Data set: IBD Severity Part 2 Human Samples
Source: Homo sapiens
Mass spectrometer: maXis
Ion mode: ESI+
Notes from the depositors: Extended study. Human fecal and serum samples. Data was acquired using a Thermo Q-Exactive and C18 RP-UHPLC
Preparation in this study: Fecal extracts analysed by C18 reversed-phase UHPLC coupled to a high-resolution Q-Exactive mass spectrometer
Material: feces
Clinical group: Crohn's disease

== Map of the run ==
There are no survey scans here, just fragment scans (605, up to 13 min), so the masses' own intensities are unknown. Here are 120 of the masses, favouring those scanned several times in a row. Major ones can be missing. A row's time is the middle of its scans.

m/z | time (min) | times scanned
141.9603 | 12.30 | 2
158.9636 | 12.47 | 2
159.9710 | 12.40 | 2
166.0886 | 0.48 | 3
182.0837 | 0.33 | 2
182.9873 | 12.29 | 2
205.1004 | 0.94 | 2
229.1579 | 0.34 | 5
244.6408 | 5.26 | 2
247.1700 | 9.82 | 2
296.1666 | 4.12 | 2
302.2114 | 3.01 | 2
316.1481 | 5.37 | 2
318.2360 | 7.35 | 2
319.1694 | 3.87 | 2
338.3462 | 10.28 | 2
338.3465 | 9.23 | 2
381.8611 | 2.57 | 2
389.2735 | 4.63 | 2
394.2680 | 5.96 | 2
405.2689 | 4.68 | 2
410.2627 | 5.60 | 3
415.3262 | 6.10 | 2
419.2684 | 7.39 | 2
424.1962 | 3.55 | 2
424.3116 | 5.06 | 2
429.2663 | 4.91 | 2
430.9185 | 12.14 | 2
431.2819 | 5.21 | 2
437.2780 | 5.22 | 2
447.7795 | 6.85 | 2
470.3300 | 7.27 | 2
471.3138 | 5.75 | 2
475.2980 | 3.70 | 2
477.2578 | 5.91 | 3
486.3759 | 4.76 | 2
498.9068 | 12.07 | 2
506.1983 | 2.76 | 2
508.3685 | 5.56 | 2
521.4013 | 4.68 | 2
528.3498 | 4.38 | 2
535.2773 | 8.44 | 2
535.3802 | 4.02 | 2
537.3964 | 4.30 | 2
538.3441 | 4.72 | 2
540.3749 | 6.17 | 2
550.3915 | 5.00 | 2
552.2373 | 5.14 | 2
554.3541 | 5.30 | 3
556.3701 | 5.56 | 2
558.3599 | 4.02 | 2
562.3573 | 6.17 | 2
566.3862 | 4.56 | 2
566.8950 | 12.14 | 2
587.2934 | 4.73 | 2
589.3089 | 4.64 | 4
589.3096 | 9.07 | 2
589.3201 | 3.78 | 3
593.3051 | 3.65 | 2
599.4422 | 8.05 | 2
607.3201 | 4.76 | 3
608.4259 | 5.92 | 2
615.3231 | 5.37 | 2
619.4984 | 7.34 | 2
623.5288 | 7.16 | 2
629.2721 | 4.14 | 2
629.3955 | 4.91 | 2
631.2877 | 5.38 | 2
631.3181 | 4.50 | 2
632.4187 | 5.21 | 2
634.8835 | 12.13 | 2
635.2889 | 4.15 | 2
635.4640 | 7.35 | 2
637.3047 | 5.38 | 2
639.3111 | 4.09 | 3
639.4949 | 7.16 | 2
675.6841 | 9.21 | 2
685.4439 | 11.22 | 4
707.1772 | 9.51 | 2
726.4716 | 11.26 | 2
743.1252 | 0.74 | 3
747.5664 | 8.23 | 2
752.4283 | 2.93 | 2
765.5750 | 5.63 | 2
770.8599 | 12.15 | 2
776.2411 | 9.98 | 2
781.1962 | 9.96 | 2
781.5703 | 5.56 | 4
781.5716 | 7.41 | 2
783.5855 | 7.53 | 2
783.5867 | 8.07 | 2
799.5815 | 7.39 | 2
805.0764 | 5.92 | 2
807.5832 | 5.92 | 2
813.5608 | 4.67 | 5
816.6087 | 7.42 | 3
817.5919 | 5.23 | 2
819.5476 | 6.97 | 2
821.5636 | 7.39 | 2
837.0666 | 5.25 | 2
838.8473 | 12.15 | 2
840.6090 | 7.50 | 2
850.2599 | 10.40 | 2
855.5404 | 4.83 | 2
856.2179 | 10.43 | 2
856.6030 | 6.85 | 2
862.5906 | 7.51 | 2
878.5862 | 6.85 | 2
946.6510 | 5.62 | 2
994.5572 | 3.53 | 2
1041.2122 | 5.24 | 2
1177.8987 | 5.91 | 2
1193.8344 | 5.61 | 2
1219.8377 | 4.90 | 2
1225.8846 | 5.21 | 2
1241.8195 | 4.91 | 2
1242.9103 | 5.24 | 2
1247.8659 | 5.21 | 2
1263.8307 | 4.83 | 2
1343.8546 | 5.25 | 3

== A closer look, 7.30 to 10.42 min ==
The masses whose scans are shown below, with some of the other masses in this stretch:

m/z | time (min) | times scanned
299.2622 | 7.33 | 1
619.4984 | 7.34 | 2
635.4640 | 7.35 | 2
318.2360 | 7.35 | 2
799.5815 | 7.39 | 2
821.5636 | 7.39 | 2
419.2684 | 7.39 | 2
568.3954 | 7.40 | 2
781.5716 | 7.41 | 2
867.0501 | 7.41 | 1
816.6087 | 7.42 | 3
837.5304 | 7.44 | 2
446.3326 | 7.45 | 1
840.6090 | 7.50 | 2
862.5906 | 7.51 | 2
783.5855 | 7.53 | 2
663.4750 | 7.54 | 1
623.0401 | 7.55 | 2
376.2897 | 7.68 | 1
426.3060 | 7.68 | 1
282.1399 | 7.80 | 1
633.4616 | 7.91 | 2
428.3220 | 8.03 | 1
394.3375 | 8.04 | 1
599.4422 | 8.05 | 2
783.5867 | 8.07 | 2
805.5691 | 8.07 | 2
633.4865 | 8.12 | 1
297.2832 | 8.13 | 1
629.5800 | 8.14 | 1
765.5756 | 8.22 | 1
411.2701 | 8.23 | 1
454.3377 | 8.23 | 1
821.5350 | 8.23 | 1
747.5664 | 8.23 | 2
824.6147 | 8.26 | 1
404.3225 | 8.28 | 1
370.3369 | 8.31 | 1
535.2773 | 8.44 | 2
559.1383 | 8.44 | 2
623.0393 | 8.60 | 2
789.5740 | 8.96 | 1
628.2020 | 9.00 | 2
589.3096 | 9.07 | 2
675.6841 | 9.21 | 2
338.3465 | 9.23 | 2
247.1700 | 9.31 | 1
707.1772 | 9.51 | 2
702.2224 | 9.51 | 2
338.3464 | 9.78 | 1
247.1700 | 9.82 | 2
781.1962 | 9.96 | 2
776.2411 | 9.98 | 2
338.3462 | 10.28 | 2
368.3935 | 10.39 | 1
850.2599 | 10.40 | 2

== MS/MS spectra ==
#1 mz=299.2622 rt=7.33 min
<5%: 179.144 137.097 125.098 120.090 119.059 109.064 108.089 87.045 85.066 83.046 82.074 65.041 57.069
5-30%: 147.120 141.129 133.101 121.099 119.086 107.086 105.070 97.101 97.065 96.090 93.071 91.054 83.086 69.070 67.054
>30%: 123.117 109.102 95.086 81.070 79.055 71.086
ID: Tentatively the lipid FA 18:1;O (C18H34O3, [M+H]+).
Fragment ions: 57.069: C4H9+ | 67.054: C5H7+ | 69.070: C5H9+ | 71.086: C5H11+ | 79.055: C6H7+ | 81.070: C6H9+ | 83.086: C6H11+ | 85.066: C5H9O+ | 91.054: C7H7+ | 93.071: C7H9+ | 95.086: C7H11+ | 97.065: C6H9O+ | 97.101: C7H13+ | 105.070: C8H9+ | 107.086: C8H11+ | 109.102: C8H13+ | 119.086: C9H11+ | 121.099: C9H13+ | 123.117: C9H15+ | 133.101: C10H13+

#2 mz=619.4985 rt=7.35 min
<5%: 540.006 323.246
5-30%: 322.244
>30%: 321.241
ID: Appears at about the same time as scan 1, and together they fit one molecule, C18H34O3, as [M+H]+ there and [2M+Na]+ here. That would make the ion C36H68NaO6+.

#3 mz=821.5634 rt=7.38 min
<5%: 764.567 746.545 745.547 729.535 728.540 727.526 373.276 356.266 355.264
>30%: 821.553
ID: Ion C48H78NaO9+, likely [M+Na]+ of C48H78O9; structure open. This ion alone may not settle the call.
Fragment ions: 355.264: C24H35O2+ | 373.276: C24H37O3+ | 821.553: precursor

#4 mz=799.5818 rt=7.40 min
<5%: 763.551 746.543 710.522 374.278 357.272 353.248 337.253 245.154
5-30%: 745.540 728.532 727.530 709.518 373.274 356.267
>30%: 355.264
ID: Appears at about the same time as scan 3, and together they fit one molecule, C48H78O9, as [M+Na]+ there and [M+H]+ here. The ion is then C48H79O9+.
Fragment ions: 355.264: C24H35O2+ | 373.274: C24H37O3+ | 727.530: C48H71O5+ | 745.540: C48H73O6+ loss of 3 H2O
Structure candidates for C48H78O9 [M+H]+, most likely first: CC(CCC(=O)OC1CCC2(C)C(C1)CC(O)C1C2CC(O)C2(C)C(C(C)CCC(=O)O)CCC12)C1CCC2C3C(O)CC4CC(O)CCC4(C)C3CC(O)C12C (0.35) | CC(CCC(=O)OC(=O)CCC(C)C1CCC2C3C(O)CC4CC(O)CCC4(C)C3CC(O)C12C)C1CCC2C3C(O)CC4CC(O)CCC4(C)C3CC(O)C12C (0.05) | not listed (0.60)

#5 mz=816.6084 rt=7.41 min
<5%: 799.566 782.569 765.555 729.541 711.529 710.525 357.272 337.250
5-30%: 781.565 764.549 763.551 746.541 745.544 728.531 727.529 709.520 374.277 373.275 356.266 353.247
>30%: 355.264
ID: Comes out with scan 3, and the two masses fit one molecule, C48H78O9, as [M+Na]+ there and [M+NH4]+ here. The ion is then C48H82NO9+.
Fragment ions: 337.250: C24H33O+ | 353.247: C24H33O2+ | 355.264: C24H35O2+ | 709.520: C41H73O9+ | 727.529: C48H71O5+ | 763.551: C48H75O7+ loss of 2 H2O + NH3 | 764.549: C47H74NO7+ | 781.565: C48H77O8+ loss of H2O + NH3
Structure candidates for C48H78O9 [M+NH4]+, most likely first: CC(CCC(=O)OC1CCC2(C)C(C1)CC(O)C1C2CC(O)C2(C)C(C(C)CCC(=O)O)CCC12)C1CCC2C3C(O)CC4CC(O)CCC4(C)C3CC(O)C12C (0.45) | CC(CCC(=O)OC(=O)CCC(C)C1CCC2C3C(O)CC4CC(O)CCC4(C)C3CC(O)C12C)C1CCC2C3C(O)CC4CC(O)CCC4(C)C3CC(O)C12C (0.09) | CC(CCC(=O)O)C1CCC2C3C(O)CC4CCCC(C5CC(O)CC6CC(O)C7C8CCC(C(C)CCC(=O)O)C8(C)C(O)CC7C65C)C4(C)C3CC(O)C12C (0.06) | not listed (0.40)

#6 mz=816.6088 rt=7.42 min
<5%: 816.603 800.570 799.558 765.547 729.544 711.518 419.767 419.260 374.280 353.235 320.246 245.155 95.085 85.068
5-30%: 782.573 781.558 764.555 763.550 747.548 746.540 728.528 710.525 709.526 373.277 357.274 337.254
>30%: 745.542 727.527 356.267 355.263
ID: Comes out with scan 3, and the two masses fit one molecule, C48H78O9, as [M+Na]+ there and [M+NH4]+ here. That would make the ion C48H82NO9+.
Fragment ions: 355.263: C24H35O2+ | 357.274: C24H37O2+ | 709.526: C41H73O9+ | 727.527: C48H71O5+ | 728.528: C47H70NO5+ | 745.542: C48H73O6+ | 763.550: C48H75O7+ loss of 2 H2O + NH3 | 781.558: C48H77O8+ loss of H2O + NH3 | 816.603: precursor

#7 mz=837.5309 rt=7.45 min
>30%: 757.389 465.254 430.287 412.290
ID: Ion formula probably C48H78KO9+. This ion alone may not settle the call.
Fragment ions: 465.254: C24H42KO6+

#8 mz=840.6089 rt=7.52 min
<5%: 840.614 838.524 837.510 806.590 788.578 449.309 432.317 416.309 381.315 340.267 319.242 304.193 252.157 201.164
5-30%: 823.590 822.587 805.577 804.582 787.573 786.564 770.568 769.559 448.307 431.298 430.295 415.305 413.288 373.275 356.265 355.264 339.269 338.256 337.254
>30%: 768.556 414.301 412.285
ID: Ion C50H82NO9+, likely [M+H]+ of C50H81NO9; structure open.
Fragment ions: 319.242: C24H31+ | 339.269: C24H35O+ | 355.264: C24H35O2+ | 414.301: C26H40NO3+ | 430.295: C26H40NO4+ | 448.307: C26H42NO5+ | 768.556: C50H74NO5+ | 769.559: C47H77O8+ loss of C3H5NO | 786.564: C50H76NO6+ loss of 3 H2O | 787.573: C47H79O9+ loss of C3H3N | 804.582: C50H78NO7+ loss of 2 H2O | 822.587: C50H80NO8+ loss of H2O
Structure candidates for C50H81NO9 [M+H]+, most likely first: CC(CCC(=O)OC1CCC2(C)C(C1)CC(O)C1C2CC(O)C2(C)C(C(C)CCC(=O)NCC(=O)O)CCC12)C1CCC2C3C(O)CC4CC(O)CCC4(C)C3CCC12C (in silico) (0.08) | CC(CCC(=O)O)C1CCC2C3C(O)CC4CC(OC(=O)CNC(=O)CCC(C)C5CCC6C7C(O)CC8CC(O)CCC8(C)C7CC(O)C56C)CCC4(C)C3CCC12C (in silico) (0.04) | CC(CCC(=O)NCC(=O)O)C1CCC2C3C(O)CC4CC(OC(=O)CCC(C)C5CCC6C7C(O)CC8CC(O)CCC8(C)C7CC(O)C56C)CCC4(C)C3CCC12C (in silico) (0.04) | not listed (0.84)

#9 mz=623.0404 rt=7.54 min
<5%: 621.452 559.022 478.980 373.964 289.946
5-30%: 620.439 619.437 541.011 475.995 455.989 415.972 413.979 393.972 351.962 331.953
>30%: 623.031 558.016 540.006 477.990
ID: Reads as inorganic or metal-containing ion. A better scan would help confirm this.

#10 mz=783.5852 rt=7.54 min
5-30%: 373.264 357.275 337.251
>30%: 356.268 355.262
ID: Ion formula probably C48H79O8+.
Fragment ions: 337.251: C24H33O+ | 355.262: C24H35O2+ | 357.275: C24H37O2+
Structure candidates for C48H78O8 [M+H]+, most likely first: CC(CCC(=O)O)C1CCC2C3C(O)CC4CC(OC(=O)CCC(C)C5CCC6C7C(O)CC8CC(O)CCC8(C)C7CC(O)C56C)CCC4(C)C3CCC12C (0.25) | CC(CCC(=O)OC(=O)CCC(C)C1CCC2C3C(O)CC4CC(O)CCC4(C)C3CC(O)C12C)C1CCC2C3C(O)CC4CC(O)CCC4(C)C3CCC12C (0.16) | CC(CCC(=O)OC1CCC2(C)C(C1)CC(O)C1C2CC(O)C2(C)C(C(C)CCC(=O)O)CCC12)C1CCC2C3C(O)CC4CC(O)CCC4(C)C3CCC12C (0.12) | CC(CCC(=O)OC1CCC2(C)C(C1)CC(O)C1C2CC(O)C2(C)C(C(C)CCC(=O)O)CCC12)C1CCC2C3CCC4CC(O)CCC4(C)C3CC(O)C12C (0.05) | not listed (0.42)

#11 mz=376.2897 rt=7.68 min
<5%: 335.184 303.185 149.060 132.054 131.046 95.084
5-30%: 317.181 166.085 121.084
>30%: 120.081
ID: [M+H]+ of C23H37NO3; a weak lead is N-Tetradecanoylphenylalanine, CCCCCCCCCCCCCC(=O)NC(Cc1ccccc1)C(=O)O or something close to it. Class: Carboxylic acids and derivatives.
Fragment ions: 120.081: C8H10N+ | 149.060: C9H9O2+ | 166.085: C9H12NO2+

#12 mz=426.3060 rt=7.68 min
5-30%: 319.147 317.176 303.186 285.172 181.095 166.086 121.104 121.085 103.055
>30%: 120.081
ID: Ion C27H40NO3+, likely [M+H]+ of C27H39NO3; structure open. Class: Carboxylic acids and derivatives.
Fragment ions: 103.055: C8H7+ | 120.081: C8H10N+ | 166.086: C9H12NO2+

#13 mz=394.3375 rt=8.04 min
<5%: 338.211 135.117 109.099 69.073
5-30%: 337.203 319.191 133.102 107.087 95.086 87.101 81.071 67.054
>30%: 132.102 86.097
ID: Lipid FA 18:2 amide of leucine (C24H43NO3, [M+H]+); chains and positions are not fixed.
Fragment ions: 67.054: C5H7+ | 81.071: C6H9+ | 86.097: C5H12N+ | 95.086: C7H11+ | 107.087: C8H11+ | 132.102: C6H14NO2+ | 133.102: C10H13+

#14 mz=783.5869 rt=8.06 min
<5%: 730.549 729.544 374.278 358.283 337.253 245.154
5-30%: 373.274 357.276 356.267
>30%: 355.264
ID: Ion formula probably C48H79O8+.
Fragment ions: 355.264: C24H35O2+ | 357.276: C24H37O2+ | 373.274: C24H37O3+ | 729.544: C48H73O5+ loss of 3 H2O
Structure candidates for C48H78O8 [M+H]+, most likely first: CC(CCC(=O)O)C1CCC2C3C(O)CC4CC(OC(=O)CCC(C)C5CCC6C7C(O)CC8CC(O)CCC8(C)C7CC(O)C56C)CCC4(C)C3CCC12C (0.25) | CC(CCC(=O)OC(=O)CCC(C)C1CCC2C3C(O)CC4CC(O)CCC4(C)C3CC(O)C12C)C1CCC2C3C(O)CC4CC(O)CCC4(C)C3CCC12C (0.16) | CC(CCC(=O)OC1CCC2(C)C(C1)CC(O)C1C2CC(O)C2(C)C(C(C)CCC(=O)O)CCC12)C1CCC2C3C(O)CC4CC(O)CCC4(C)C3CCC12C (0.12) | CC(CCC(=O)OC1CCC2(C)C(C1)CC(O)C1C2CC(O)C2(C)C(C(C)CCC(=O)O)CCC12)C1CCC2C3CCC4CC(O)CCC4(C)C3CC(O)C12C (0.05) | not listed (0.42)

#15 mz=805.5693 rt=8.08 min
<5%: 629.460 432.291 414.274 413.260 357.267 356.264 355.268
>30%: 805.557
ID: Ion formula probably C48H78NaO8+. This ion alone may not settle the call.

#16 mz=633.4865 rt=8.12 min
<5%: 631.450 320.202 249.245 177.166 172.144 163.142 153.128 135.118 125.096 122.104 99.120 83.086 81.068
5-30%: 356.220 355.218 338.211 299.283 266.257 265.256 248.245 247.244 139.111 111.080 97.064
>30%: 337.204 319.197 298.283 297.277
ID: Ion formula probably C35H69O7S+.
Fragment ions: 83.086: C6H11+ | 97.064: C6H9O+ | 111.080: C7H11O+ | 125.096: C8H13O+ | 139.111: C9H15O+ | 297.277: C19H37O2+ | 337.204: C16H33O5S+

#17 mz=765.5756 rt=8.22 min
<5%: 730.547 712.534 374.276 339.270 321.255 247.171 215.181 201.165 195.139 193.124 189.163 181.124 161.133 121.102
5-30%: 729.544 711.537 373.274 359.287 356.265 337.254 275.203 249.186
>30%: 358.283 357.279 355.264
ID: Composition C48H77O7+; not identified further. Class: Steroids and steroid derivatives.
Fragment ions: 249.186: C16H25O2+ | 355.264: C24H35O2+ | 357.279: C24H37O2+ | 373.274: C24H37O3+ | 711.537: C48H71O4+ loss of 3 H2O | 729.544: C48H73O5+ loss of 2 H2O
Structure candidates, most likely first: CC(CCC(=O)O)C1CCC2C3C(O)CC4CC(OC(=O)CCC(C)C5CCC6C7C(O)CC8CC(O)CCC8(C)C7CC(O)C56C)CCC4(C)C3CCC12C as [M+H-H2O]+ (0.14) | CC(CCC(=O)OC1CCC2(C)C(C1)CC(O)C1C2CCC2(C)C(C(C)CCC(=O)O)CCC12)C1CCC2C3C(O)CC4CC(=O)CCC4(C)C3CCC12C as [M+H]+ (in silico) (0.08) | CC(CCC(=O)OC1CCC2(C)C(C1)CC(O)C1C2CC(O)C2(C)C(C(C)CCC(=O)O)CCC12)C1CCC2C3C(O)CC4CC(O)CCC4(C)C3CCC12C as [M+H-H2O]+ (0.06) | not listed (0.72)

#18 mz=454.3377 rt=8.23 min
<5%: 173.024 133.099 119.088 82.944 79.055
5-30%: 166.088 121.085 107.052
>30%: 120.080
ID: Composition C29H44NO3+; not identified further. Class: Carboxylic acids and derivatives.
Fragment ions: 79.055: C6H7+ | 120.080: C8H10N+

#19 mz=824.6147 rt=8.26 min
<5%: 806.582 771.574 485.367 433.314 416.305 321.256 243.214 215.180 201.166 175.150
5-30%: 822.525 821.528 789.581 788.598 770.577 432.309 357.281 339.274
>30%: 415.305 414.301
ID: Ion C50H82NO8+, likely [M+H]+ of C50H81NO8; structure open. Class: Steroids and steroid derivatives.
Fragment ions: 357.281: C24H37O2+ | 414.301: C26H40NO3+ | 432.309: C26H42NO4+ | 771.574: C47H79O8+ loss of C3H3N
Structure candidates for C50H81NO8 [M+H]+, most likely first: CC(CCC(=O)OC1CCC2(C)C(C1)CC(O)C1C2CCC2(C)C(C(C)CCC(=O)NCC(=O)O)CCC12)C1CCC2C3C(O)CC4CC(O)CCC4(C)C3CCC12C (in silico) (0.18) | CC(CCC(=O)OC1CCC2(C)C(C1)CC(O)C1C2CCC2(C)C(C(C)CCC(=O)NCC(=O)O)CCC12)C1CCC2C3CC(O)C4CC(O)CCC4(C)C3CCC12C (in silico) (0.07) | not listed (0.75)

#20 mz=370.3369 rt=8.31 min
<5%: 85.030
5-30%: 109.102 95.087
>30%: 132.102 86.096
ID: Ion C22H44NO3+, likely [M+H]+ of C22H43NO3; structure open. Class: Carboxylic acids and derivatives.
Fragment ions: 85.030: C4H5O2+ | 86.096: C5H12N+ | 95.087: C7H11+ | 109.102: C8H13+ | 132.102: C6H14NO2+

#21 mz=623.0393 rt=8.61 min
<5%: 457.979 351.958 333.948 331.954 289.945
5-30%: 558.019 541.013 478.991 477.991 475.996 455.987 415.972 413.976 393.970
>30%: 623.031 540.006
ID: Reads as inorganic or metal-containing ion. A better scan would help confirm this.

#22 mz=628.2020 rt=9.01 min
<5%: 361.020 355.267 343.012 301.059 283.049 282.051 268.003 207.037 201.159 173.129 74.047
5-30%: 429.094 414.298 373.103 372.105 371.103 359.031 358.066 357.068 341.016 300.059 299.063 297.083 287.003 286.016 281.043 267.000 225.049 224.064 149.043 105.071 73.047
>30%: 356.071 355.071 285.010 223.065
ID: Reads as siloxane background ion. A better scan would help confirm this.

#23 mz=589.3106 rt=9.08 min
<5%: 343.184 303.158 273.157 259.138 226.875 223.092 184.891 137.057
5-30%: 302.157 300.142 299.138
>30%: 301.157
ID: Ion formula probably C33H41N4O6+. A better scan would help confirm this.
Fragment ions: 299.138: C17H19N2O3+ | 301.157: C22H21O+

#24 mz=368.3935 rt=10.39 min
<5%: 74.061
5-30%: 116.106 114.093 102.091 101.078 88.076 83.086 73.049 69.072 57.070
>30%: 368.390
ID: Ion C24H50NO+, likely [M+H]+ of C24H49NO; structure open. Class: Fatty Acyls.
Fragment ions: 57.070: C4H9+ | 74.061: C3H8NO+ | 83.086: C6H11+ | 88.076: C4H10NO+ | 102.091: C5H12NO+ | 116.106: C6H14NO+ | 368.390: precursor
Structure candidates for C24H49NO [M+H]+, most likely first: tetracosanamide, CCCCCCCCCCCCCCCCCCCCCCCC(N)=O (0.48) | N-dodecyldodecanamide, CCCCCCCCCCCCNC(=O)CCCCCCCCCCC (0.05) | N-octylhexadecanamide, CCCCCCCCCCCCCCCC(=O)NCCCCCCCC (0.04) | not listed (0.43)

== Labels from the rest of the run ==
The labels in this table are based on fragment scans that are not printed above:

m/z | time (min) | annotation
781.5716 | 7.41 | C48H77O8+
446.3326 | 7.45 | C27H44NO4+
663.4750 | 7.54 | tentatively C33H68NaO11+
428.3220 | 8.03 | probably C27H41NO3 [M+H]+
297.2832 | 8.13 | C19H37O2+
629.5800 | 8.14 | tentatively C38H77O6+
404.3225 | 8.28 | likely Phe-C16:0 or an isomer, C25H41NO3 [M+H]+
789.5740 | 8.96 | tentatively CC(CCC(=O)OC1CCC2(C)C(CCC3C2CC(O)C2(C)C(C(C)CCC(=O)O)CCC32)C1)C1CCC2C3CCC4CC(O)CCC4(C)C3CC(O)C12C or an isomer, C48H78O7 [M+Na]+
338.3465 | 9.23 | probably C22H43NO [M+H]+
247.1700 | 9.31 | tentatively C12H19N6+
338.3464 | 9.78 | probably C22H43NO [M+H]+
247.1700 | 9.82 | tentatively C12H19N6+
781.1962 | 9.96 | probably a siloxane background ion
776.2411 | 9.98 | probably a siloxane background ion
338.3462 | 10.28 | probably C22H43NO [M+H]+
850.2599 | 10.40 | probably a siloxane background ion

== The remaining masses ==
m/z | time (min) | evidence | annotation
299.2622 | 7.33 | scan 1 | tentatively FA 18:1;O, C18H34O3 [M+H]+
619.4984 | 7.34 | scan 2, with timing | probably [2M+Na]+ of the molecule that gives 299.2622 (tentatively FA 18:1;O)
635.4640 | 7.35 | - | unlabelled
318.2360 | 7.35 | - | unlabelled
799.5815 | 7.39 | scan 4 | probably C48H78O9 [M+H]+
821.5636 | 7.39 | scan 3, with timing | probably [M+Na]+ of the molecule that gives 799.5815 (C48H78O9)
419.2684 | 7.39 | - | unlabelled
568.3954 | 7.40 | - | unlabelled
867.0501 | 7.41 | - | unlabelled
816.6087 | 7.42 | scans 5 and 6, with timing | probably [M+NH4]+ of the molecule that gives 799.5815 (C48H78O9)
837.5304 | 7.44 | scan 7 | tentatively C48H78KO9+
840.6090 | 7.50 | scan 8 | probably C50H81NO9 [M+H]+
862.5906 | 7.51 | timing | probably [M+Na]+ of the molecule that gives 840.6090 (C50H81NO9)
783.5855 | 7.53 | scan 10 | tentatively C48H79O8+
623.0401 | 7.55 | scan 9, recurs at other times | probably an inorganic or metal-containing ion (perhaps background, or a peak's tail)
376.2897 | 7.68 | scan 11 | tentatively N-Tetradecanoylphenylalanine or an isomer, C23H37NO3 [M+H]+
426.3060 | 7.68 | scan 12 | probably C27H39NO3 [M+H]+
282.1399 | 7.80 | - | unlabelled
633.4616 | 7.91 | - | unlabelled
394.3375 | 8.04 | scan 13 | FA 18:2 amide of leucine, C24H43NO3 [M+H]+
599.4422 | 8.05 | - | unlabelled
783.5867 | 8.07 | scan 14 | tentatively C48H79O8+
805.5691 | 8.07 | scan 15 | tentatively C48H78NaO8+
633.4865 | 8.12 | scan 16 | tentatively C35H69O7S+
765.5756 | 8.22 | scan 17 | C48H77O7+
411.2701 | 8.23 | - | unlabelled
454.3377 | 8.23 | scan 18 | C29H44NO3+
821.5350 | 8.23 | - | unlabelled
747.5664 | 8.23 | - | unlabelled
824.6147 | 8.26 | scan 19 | probably C50H81NO8 [M+H]+
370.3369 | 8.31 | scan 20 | probably C22H43NO3 [M+H]+
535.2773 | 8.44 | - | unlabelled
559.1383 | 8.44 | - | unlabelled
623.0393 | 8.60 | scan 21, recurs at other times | probably an inorganic or metal-containing ion (perhaps background, or a peak's tail)
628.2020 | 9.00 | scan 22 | probably a siloxane background ion
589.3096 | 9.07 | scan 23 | tentatively C33H41N4O6+
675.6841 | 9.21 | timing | probably [2M+H]+ of the molecule that gives 338.3465 (C22H43NO)
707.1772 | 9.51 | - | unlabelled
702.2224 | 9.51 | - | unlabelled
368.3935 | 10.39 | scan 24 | probably C24H49NO [M+H]+

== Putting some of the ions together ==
- At 7.33 min, 2 masses probably come from one molecule, tentatively FA 18:1;O (C18H34O3): 299.2622 [M+H]+ and 619.4984 [2M+Na]+.
- At 7.39 min, 3 masses probably come from one molecule, C48H78O9: 799.5815 [M+H]+, 821.5636 [M+Na]+ and 816.6087 [M+NH4]+.
- At 7.50 min, 2 masses probably come from one molecule, C50H81NO9: 840.6090 [M+H]+ and 862.5906 [M+Na]+.
- At 9.23 min, 2 masses probably come from one molecule, C22H43NO: 338.3465 [M+H]+ and 675.6841 [2M+H]+.